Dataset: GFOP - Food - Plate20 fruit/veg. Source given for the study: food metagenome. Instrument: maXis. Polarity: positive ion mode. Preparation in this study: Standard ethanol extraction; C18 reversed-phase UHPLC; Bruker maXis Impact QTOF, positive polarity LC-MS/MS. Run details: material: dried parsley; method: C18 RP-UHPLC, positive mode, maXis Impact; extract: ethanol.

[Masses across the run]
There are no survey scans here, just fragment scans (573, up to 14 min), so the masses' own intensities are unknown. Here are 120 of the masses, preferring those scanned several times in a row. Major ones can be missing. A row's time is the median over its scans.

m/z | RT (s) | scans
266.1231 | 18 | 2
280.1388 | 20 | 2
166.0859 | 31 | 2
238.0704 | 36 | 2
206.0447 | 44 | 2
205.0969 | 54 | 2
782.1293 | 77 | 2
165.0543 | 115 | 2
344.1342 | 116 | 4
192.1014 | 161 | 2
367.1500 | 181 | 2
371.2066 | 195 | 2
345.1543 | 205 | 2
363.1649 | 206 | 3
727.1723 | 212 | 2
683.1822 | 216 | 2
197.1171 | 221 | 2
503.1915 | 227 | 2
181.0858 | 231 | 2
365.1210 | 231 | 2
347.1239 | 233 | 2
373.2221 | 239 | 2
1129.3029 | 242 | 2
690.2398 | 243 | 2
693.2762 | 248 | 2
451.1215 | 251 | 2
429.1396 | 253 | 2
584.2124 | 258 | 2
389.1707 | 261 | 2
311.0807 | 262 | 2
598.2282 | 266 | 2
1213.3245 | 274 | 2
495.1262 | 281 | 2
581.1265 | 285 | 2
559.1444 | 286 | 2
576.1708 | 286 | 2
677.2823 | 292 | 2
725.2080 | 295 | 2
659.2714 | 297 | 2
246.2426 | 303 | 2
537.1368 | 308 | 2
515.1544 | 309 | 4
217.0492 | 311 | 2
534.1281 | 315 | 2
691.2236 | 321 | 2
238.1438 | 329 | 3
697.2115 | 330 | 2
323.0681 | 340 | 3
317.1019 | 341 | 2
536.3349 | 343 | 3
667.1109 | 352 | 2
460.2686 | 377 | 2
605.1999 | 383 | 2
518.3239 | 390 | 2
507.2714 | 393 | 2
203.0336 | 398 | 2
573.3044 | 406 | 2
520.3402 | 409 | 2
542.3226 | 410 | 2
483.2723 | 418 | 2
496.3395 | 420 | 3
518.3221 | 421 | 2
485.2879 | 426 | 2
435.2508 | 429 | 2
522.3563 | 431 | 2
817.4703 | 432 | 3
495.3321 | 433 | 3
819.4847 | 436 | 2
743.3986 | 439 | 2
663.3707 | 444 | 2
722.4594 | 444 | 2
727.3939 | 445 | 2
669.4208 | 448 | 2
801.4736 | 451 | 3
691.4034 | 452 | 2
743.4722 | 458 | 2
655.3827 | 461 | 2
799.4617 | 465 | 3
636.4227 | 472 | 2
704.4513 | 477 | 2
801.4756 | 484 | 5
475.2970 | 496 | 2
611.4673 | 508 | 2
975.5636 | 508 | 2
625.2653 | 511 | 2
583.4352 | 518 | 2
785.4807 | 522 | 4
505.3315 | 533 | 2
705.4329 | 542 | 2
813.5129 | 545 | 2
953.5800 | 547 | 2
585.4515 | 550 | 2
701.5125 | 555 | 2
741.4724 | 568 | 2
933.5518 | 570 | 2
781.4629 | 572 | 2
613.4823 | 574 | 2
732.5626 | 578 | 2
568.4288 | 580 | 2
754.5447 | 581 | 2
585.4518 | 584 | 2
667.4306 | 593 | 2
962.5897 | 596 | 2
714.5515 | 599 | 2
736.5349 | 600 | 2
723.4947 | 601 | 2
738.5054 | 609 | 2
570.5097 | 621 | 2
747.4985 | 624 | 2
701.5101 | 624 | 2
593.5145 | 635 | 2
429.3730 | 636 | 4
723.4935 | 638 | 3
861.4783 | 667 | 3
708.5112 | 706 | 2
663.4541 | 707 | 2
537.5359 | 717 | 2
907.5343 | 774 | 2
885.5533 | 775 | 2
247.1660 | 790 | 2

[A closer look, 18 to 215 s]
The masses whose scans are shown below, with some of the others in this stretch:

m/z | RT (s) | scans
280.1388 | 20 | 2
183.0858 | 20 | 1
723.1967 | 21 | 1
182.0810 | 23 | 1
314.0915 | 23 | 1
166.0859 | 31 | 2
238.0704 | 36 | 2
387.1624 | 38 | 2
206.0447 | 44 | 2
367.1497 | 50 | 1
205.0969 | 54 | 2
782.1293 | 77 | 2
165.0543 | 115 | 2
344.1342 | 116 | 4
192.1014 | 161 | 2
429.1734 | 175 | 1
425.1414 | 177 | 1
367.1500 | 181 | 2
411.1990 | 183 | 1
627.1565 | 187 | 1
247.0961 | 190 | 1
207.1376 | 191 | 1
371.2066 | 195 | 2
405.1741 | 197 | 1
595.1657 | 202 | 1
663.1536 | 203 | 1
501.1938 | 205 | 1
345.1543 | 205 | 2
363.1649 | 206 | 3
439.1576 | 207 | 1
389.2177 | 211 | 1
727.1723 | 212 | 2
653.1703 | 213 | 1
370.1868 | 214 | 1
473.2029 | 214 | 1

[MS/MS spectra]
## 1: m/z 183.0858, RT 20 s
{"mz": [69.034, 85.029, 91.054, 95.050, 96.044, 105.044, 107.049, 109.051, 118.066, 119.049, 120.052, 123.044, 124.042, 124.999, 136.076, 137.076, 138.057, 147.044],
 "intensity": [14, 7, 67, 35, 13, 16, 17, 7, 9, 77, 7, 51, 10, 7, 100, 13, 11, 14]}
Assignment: Ion formula C6H15O6+; adduct and structure open. Much of the strong signal is not assigned to this ion.

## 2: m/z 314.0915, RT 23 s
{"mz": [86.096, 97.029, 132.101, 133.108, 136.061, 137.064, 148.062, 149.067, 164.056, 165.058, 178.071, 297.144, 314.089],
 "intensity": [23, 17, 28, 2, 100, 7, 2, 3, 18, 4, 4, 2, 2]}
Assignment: C11H16N5O4S+; most likely C11H15N5O4S as [M+H]+. No structure assigned. Confidence 0.82.
Peak assignments:
86.096: C5H12N+
97.029: C5H5O2+
136.061: C5H6N5+
164.056: C6H6N5O+
178.071: C7H8N5O+
314.089: precursor
Structure candidates for C11H15N5O4S [M+H]+, most likely first:
5'-Deoxy-5'-(methylsulfinyl)adenosine, C[S+]([O-])CC1OC(n2cnc3c(N)ncnc32)C(O)C1O (0.26)
not listed (0.74)

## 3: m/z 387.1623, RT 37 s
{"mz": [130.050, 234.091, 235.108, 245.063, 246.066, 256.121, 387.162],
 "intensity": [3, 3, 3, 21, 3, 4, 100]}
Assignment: Tentative composition C16H28NaO9+. A better scan would help confirm this. Confidence 0.73.
Peak assignments:
245.063: C8H14NaO7+
387.162: precursor

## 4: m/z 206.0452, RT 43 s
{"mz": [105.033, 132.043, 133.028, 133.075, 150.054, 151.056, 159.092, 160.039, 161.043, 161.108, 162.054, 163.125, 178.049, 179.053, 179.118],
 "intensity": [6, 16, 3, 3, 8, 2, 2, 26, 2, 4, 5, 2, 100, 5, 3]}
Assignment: [M+H]+ of C10H7NO4; best candidate, uncertain: xanthurenic acid, O=C(O)c1cc(O)c2cccc(O)c2n1. Confidence 0.66.
Peak assignments:
105.033: C7H5O+
132.043: C8H6NO+
150.054: C8H8NO2+
160.039: C9H6NO2+
162.054: C9H8NO2+
178.049: C9H8NO3+
Structure candidates for C10H7NO4 [M+H]+, most likely first:
xanthurenic acid, O=C(O)c1cc(O)c2cccc(O)c2n1 (0.66)
6-hydroxykynurenic acid, O=C(O)c1cc(=O)c2cc(O)ccc2[nH]1 (0.04)
not listed (0.30)

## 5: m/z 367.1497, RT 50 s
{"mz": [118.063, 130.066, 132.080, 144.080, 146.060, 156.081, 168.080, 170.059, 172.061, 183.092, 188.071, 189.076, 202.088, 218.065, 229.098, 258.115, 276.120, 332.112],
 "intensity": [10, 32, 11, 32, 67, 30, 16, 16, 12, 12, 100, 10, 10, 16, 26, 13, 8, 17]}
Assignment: Tentative: 1-beta-D-Glucopyranosyl-L-tryptophan (C17H22N2O7, [M+H]+), NC(Cc1cn(C2OC(CO)C(O)C(O)C2O)c2ccccc12)C(=O)O, or a close isomer.
Peak assignments:
130.066: C9H8N+
132.080: C9H10N+
144.080: C10H10N+
146.060: C9H8NO+
156.081: C11H10N+
168.080: C12H10N+
170.059: C11H8NO+
183.092: C12H11N2+
188.071: C11H10NO2+
218.065: C8H12NO6+
229.098: C13H13N2O2+
332.112: C17H18NO6+

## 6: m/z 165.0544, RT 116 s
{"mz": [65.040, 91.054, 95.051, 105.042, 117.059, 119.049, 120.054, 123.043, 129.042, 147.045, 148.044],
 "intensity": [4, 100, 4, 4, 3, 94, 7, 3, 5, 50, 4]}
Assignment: Ion formula C9H9O3+; adduct and structure open. Confidence 1.00.
Peak assignments:
91.054: C7H7+
119.049: C8H7O+
147.045: C9H7O2+

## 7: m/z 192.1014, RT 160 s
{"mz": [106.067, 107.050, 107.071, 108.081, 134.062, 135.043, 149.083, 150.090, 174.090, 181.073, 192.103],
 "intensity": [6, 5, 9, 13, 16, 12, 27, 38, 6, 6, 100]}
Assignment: Ion formula C11H14NO2+; adduct and structure open. Confidence 1.00.
Peak assignments:
108.081: C7H10N+
135.043: C8H7O2+
149.083: C9H11NO+•
150.090: C9H12NO+
192.103: precursor

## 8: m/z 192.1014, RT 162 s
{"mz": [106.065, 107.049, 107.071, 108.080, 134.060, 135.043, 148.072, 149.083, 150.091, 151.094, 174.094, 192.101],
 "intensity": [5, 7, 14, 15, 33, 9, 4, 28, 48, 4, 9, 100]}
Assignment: Ion formula C11H14NO2+; adduct and structure open. Confidence 1.00.
Peak assignments:
106.065: C7H8N+
107.049: C7H7O+
108.080: C7H10N+
134.060: C8H8NO+
135.043: C8H7O2+
149.083: C9H11NO+•
150.091: C9H12NO+
192.101: precursor

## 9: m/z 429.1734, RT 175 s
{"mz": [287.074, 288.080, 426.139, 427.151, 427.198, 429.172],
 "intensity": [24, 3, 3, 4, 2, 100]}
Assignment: Tentative formulas, best first: C18H30NaO10+, score 0.24.

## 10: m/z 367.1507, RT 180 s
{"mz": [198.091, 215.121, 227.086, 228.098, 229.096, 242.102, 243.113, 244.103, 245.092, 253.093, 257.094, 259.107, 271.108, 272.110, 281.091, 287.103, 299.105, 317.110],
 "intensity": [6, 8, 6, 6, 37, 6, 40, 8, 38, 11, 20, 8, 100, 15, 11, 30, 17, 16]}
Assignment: C17H23N2O7+; most likely C17H22N2O7 as [M+H]+. No structure assigned. Confidence 0.96.
Peak assignments:
198.091: C13H12NO+
227.086: C6H15N2O7+
229.096: C13H13N2O2+
242.102: C11H16NO5+
243.113: C14H15N2O2+
245.092: C13H13N2O3+
253.093: C12H15NO5+•
259.107: C14H15N2O3+
271.108: C15H15N2O3+
281.091: C16H13N2O3+
287.103: C15H15N2O4+

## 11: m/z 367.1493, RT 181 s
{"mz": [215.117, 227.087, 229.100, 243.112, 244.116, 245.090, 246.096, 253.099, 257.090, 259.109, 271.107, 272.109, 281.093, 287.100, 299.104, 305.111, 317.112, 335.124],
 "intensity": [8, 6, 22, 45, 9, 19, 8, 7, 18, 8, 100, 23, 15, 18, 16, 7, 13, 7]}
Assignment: C17H23N2O7+; most likely C17H22N2O7 as [M+H]+. No structure assigned. Confidence 0.96.
Peak assignments:
215.117: C13H15N2O+
227.087: C6H15N2O7+
243.112: C14H15N2O2+
245.090: C13H13N2O3+
257.090: C14H13N2O3+
259.109: C14H15N2O3+
271.107: C15H15N2O3+
281.093: C16H13N2O3+
287.100: C12H17NO7+•
299.104: C16H15N2O4+
305.111: C15H17N2O5+
317.112: C16H17N2O5+
335.124: C16H19N2O6+

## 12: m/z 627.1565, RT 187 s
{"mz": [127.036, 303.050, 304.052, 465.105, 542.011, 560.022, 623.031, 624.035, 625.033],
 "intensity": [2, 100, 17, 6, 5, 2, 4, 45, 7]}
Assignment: Ion formula C27H31O17+; adduct and structure open. Confidence 0.99.
Peak assignments:
303.050: C15H11O7+
Structure candidates, most likely first:
Delphinidin 3,5-diglucoside, OCC1OC(Oc2cc3c(OC4OC(CO)C(O)C(O)C4O)cc(O)cc3[o+]c2-c2cc(O)c(O)c(O)c2)C(O)C(O)C1O as [M]+ (0.18)
q-Gal-glu, O=c1c(OC2OC(CO)C(O)C(O)C2O)c(-c2ccc(O)c(O)c2)oc2cc(OC3OC(CO)C(O)C(O)C3O)cc(O)c12 as [M+H]+ (0.08)
not listed (0.74)

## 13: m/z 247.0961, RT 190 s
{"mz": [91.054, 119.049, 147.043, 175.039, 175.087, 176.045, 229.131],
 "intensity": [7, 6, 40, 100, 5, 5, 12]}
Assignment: C14H15O4+; most likely C14H14O4 as [M+H]+. No structure assigned. Confidence 0.93.
Peak assignments:
91.054: C7H7+
119.049: C8H7O+
147.043: C9H7O2+
175.039: C10H7O3+
Structure candidates for C14H14O4 [M+H]+, most likely first:
CC1(C)Oc2ccc3ccc(=O)oc3c2CC1O (0.08)
CC1(CO)CCc2c(ccc3ccc(=O)oc23)O1 (0.05)
not listed (0.87)

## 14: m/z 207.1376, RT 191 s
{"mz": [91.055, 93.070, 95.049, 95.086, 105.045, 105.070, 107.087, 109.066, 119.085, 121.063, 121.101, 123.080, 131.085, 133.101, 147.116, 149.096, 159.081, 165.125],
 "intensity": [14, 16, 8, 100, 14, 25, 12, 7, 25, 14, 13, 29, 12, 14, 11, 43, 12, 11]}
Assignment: C13H19O2+; most likely C13H18O2 as [M+H]+. No structure assigned. Confidence 0.82.
Peak assignments:
91.055: C7H7+
93.070: C7H9+
95.049: C6H7O+
95.086: C7H11+
105.070: C8H9+
119.085: C9H11+
121.101: C9H13+
123.080: C8H11O+
131.085: C10H11+
133.101: C10H13+
147.116: C11H15+
149.096: C10H13O+
Structure candidates for C13H18O2 [M+H]+, most likely first:
4-Oxo-b-ionone, CC(=O)C=CC1=C(C)C(=O)CCC1(C)C (0.06)
3,5,5-trimethyl-4-[(E)-3-oxobut-1-enyl]cyclohex-3-en-1-one, CC(=O)C=CC1=C(C)CC(=O)CC1(C)C (0.04)
not listed (0.90)

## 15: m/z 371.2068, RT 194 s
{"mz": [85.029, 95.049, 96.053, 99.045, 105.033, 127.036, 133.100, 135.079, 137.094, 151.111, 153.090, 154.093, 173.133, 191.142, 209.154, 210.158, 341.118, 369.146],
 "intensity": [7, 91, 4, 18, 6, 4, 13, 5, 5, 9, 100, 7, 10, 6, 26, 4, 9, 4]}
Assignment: C19H31O7+; most likely C19H30O7 as [M+H]+. No structure assigned. Confidence 0.84.
Peak assignments:
95.049: C6H7O+
99.045: C5H7O2+
105.033: C7H5O+
133.100: C10H13+
151.111: C10H15O+
153.090: C9H13O2+
173.133: C13H17+
191.142: C13H19O+
209.154: C13H21O2+

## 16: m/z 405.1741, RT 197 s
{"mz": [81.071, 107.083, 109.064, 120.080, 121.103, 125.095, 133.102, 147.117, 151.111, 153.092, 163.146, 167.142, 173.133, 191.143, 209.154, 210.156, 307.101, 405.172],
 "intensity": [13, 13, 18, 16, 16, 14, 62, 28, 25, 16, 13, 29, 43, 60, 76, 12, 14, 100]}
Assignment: Low-mass fragments fit 147.117 C11H15+, 120.080 C8H10N+.

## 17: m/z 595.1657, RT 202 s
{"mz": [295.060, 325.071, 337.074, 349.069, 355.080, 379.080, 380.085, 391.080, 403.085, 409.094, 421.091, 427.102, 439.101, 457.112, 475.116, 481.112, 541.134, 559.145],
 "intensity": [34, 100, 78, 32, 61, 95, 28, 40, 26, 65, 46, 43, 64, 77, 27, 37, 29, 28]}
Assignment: Putatively Vicenin 2 (C27H30O15, [M+H]+): O=c1cc(-c2ccc(O)cc2)oc2c(C3OC(CO)C(O)C(O)C3O)c(O)c(C3OC(CO)C(O)C(O)C3O)c(O)c12 Could also be 5,7-dihydroxy-3-(4-hydroxyphenyl)-6,8-bis[3,4,5-trihydroxy-6-(hydroxymethyl)oxan-2-yl]chromen-4-one (O=c1c(-c2ccc(O)cc2)coc2c(C3OC(CO)C(O)C(O)C3O)c(O)c(C3OC(CO)C(O)C(O)C3O)c(O)c12).
Peak assignments:
295.060: C17H11O5+
325.071: C18H13O6+
355.080: C19H15O7+
403.085: C16H19O12+
427.102: C22H19O9+
457.112: C23H21O10+
481.112: C25H21O10+
541.134: C27H25O12+
559.145: C27H27O13+

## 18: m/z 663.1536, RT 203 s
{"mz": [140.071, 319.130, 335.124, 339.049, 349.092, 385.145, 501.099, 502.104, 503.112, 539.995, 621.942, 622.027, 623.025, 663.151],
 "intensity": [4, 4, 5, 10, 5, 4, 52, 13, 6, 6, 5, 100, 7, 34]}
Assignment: Ion formula C28H32NaO17+; adduct and structure open. Much of the strong signal is not assigned to this ion.

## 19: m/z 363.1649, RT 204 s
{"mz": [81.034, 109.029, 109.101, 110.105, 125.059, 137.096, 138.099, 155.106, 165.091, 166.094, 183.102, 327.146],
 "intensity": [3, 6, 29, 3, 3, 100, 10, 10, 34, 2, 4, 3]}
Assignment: Ion formula C16H27O9+; adduct and structure open. Confidence 0.98.
Peak assignments:
109.029: C6H5O2+
109.101: C8H13+
137.096: C9H13O+
155.106: C9H15O2+
165.091: C10H13O2+
183.102: C10H15O3+

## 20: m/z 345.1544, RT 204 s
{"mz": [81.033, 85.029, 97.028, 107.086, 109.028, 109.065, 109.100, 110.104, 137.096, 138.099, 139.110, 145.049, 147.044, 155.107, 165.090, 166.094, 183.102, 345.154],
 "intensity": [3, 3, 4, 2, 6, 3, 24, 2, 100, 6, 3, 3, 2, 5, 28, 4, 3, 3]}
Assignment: Ion formula C16H25O8+; adduct and structure open. Confidence 0.98.
Peak assignments:
109.028: C6H5O2+
109.100: C8H13+
137.096: C9H13O+
155.107: C9H15O2+
165.090: C10H13O2+
345.154: precursor

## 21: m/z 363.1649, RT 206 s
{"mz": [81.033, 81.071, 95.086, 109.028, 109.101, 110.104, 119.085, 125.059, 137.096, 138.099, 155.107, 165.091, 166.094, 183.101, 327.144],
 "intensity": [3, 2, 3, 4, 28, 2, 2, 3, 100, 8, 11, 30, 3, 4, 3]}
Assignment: Ion formula C16H27O9+; adduct and structure open. Confidence 0.98.
Peak assignments:
109.028: C6H5O2+
109.101: C8H13+
137.096: C9H13O+
155.107: C9H15O2+
165.091: C10H13O2+
183.101: C10H15O3+

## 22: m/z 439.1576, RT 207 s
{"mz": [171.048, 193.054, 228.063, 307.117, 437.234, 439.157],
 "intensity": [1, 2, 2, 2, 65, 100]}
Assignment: Tentative composition C19H28NaO10+.

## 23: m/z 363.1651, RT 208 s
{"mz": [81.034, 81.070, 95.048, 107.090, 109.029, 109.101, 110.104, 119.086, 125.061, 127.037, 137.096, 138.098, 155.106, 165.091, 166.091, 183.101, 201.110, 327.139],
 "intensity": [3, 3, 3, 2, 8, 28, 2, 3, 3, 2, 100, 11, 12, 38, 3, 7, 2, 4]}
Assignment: Ion formula C16H27O9+; adduct and structure open. Confidence 0.98.
Peak assignments:
109.101: C8H13+
137.096: C9H13O+
155.106: C9H15O2+
165.091: C10H13O2+
183.101: C10H15O3+

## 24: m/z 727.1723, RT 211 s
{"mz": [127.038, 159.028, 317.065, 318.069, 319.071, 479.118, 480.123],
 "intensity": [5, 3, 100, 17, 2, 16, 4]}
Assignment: C31H35O20+; most likely C31H34O20 as [M+H]+. No structure assigned. Confidence 0.98. Likely class: Flavonoids.
Peak assignments:
127.038: C6H7O3+
317.065: C16H13O7+
479.118: C22H23O12+
Structure candidates, most likely first:
COc1cc(-c2oc3cc(OC4OC(CO)C(O)C(O)C4O)cc(O)c3c(=O)c2OC2OC(COC(=O)CC(=O)O)C(O)C(O)C2O)ccc1O as [M+H]+ (in silico) (0.09)
COc1cc(-c2[o+]c3cc(O)cc(OC4OC(COC(=O)CC(=O)O)C(O)C(O)C4O)c3cc2OC2OC(CO)C(O)C(O)C2O)cc(O)c1O as [M]+ (0.04)
not listed (0.87)

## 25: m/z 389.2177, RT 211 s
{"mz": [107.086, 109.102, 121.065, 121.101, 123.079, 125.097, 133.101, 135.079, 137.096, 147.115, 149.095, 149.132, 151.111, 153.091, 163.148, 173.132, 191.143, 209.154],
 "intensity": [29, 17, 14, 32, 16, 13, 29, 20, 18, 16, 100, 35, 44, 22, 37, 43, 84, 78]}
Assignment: C19H33O8+; most likely C19H32O8 as [M+H]+. No structure assigned. Confidence 0.96. Likely class: Fatty Acyls.
Peak assignments:
107.086: C8H11+
109.102: C8H13+
121.065: C8H9O+
121.101: C9H13+
125.097: C8H13O+
133.101: C10H13+
137.096: C9H13O+
149.095: C10H13O+
149.132: C11H17+
151.111: C10H15O+
153.091: C9H13O2+
163.148: C12H19+
173.132: C13H17+
191.143: C13H19O+
209.154: C13H21O2+

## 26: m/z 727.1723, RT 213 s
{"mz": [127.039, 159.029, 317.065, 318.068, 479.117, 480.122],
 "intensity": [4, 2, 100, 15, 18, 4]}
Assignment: C31H35O20+; most likely C31H34O20 as [M+H]+. No structure assigned. Confidence 0.98. Likely class: Flavonoids.
Peak assignments:
317.065: C16H13O7+
479.117: C22H23O12+
Structure candidates, most likely first:
COc1cc(-c2oc3cc(OC4OC(CO)C(O)C(O)C4O)cc(O)c3c(=O)c2OC2OC(COC(=O)CC(=O)O)C(O)C(O)C2O)ccc1O as [M+H]+ (in silico) (0.09)
COc1cc(-c2[o+]c3cc(O)cc(OC4OC(COC(=O)CC(=O)O)C(O)C(O)C4O)c3cc2OC2OC(CO)C(O)C(O)C2O)cc(O)c1O as [M]+ (0.04)
not listed (0.87)

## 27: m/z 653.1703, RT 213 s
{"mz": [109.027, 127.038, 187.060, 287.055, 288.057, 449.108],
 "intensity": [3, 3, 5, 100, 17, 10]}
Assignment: C29H33O17+; most likely C29H32O17 as [M+H]+. No structure assigned. Confidence 0.98.
Peak assignments:
187.060: C8H11O5+
287.055: C15H11O6+
449.108: C21H21O11+
Structure candidates for C29H32O17 [M+H]+, most likely first:
CC(=O)OCC1OC(Oc2c(-c3ccc(O)cc3)oc3cc(OC4OC(CO)C(O)C(O)C4O)cc(O)c3c2=O)C(O)C(O)C1O (0.28)
Luteolin 7-(6'''-acetylallosyl-(1->2)-glucoside), CC(=O)OCC1OC(OC2C(Oc3cc(O)c4c(=O)cc(-c5ccc(O)c(O)c5)oc4c3)OC(CO)C(O)C2O)C(O)C(O)C1O (0.07)
not listed (0.65)

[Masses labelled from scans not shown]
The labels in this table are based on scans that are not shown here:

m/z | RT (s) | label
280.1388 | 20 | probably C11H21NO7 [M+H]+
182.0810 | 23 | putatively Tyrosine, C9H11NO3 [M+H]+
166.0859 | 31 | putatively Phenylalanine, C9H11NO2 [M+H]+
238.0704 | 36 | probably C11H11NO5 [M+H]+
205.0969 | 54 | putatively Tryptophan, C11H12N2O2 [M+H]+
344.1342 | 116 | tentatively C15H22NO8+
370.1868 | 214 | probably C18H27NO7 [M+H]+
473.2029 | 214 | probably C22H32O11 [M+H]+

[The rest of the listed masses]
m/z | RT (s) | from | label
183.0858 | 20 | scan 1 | probably C6H15O6+ (the spectrum may be mixed)
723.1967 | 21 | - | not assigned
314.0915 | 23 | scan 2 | probably C11H15N5O4S [M+H]+
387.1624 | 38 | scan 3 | tentatively C16H28NaO9+
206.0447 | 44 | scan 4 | tentatively xanthurenic acid, C10H7NO4 [M+H]+
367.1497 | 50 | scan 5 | tentatively 1-beta-D-Glucopyranosyl-L-tryptophan or an isomer, C17H22N2O7 [M+H]+
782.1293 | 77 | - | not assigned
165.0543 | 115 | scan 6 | C9H9O3+
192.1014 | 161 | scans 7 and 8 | C11H14NO2+
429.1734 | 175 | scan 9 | not assigned
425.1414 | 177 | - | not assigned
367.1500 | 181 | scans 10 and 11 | probably C17H22N2O7 [M+H]+
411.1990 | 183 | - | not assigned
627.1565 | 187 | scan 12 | C27H31O17+
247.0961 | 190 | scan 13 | probably C14H14O4 [M+H]+
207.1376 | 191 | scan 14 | probably C13H18O2 [M+H]+
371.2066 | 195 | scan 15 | probably C19H30O7 [M+H]+
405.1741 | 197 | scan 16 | not assigned
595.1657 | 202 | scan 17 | putatively Vicenin 2 or an isomer, C27H30O15 [M+H]+
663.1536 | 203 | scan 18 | probably C28H32NaO17+ (the spectrum may be mixed)
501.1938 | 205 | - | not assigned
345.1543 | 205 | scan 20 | C16H25O8+
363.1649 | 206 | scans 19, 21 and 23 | C16H27O9+
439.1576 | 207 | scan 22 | tentatively C19H28NaO10+
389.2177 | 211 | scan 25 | probably C19H32O8 [M+H]+
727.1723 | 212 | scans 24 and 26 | probably C31H34O20 [M+H]+
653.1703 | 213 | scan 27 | probably C29H32O17 [M+H]+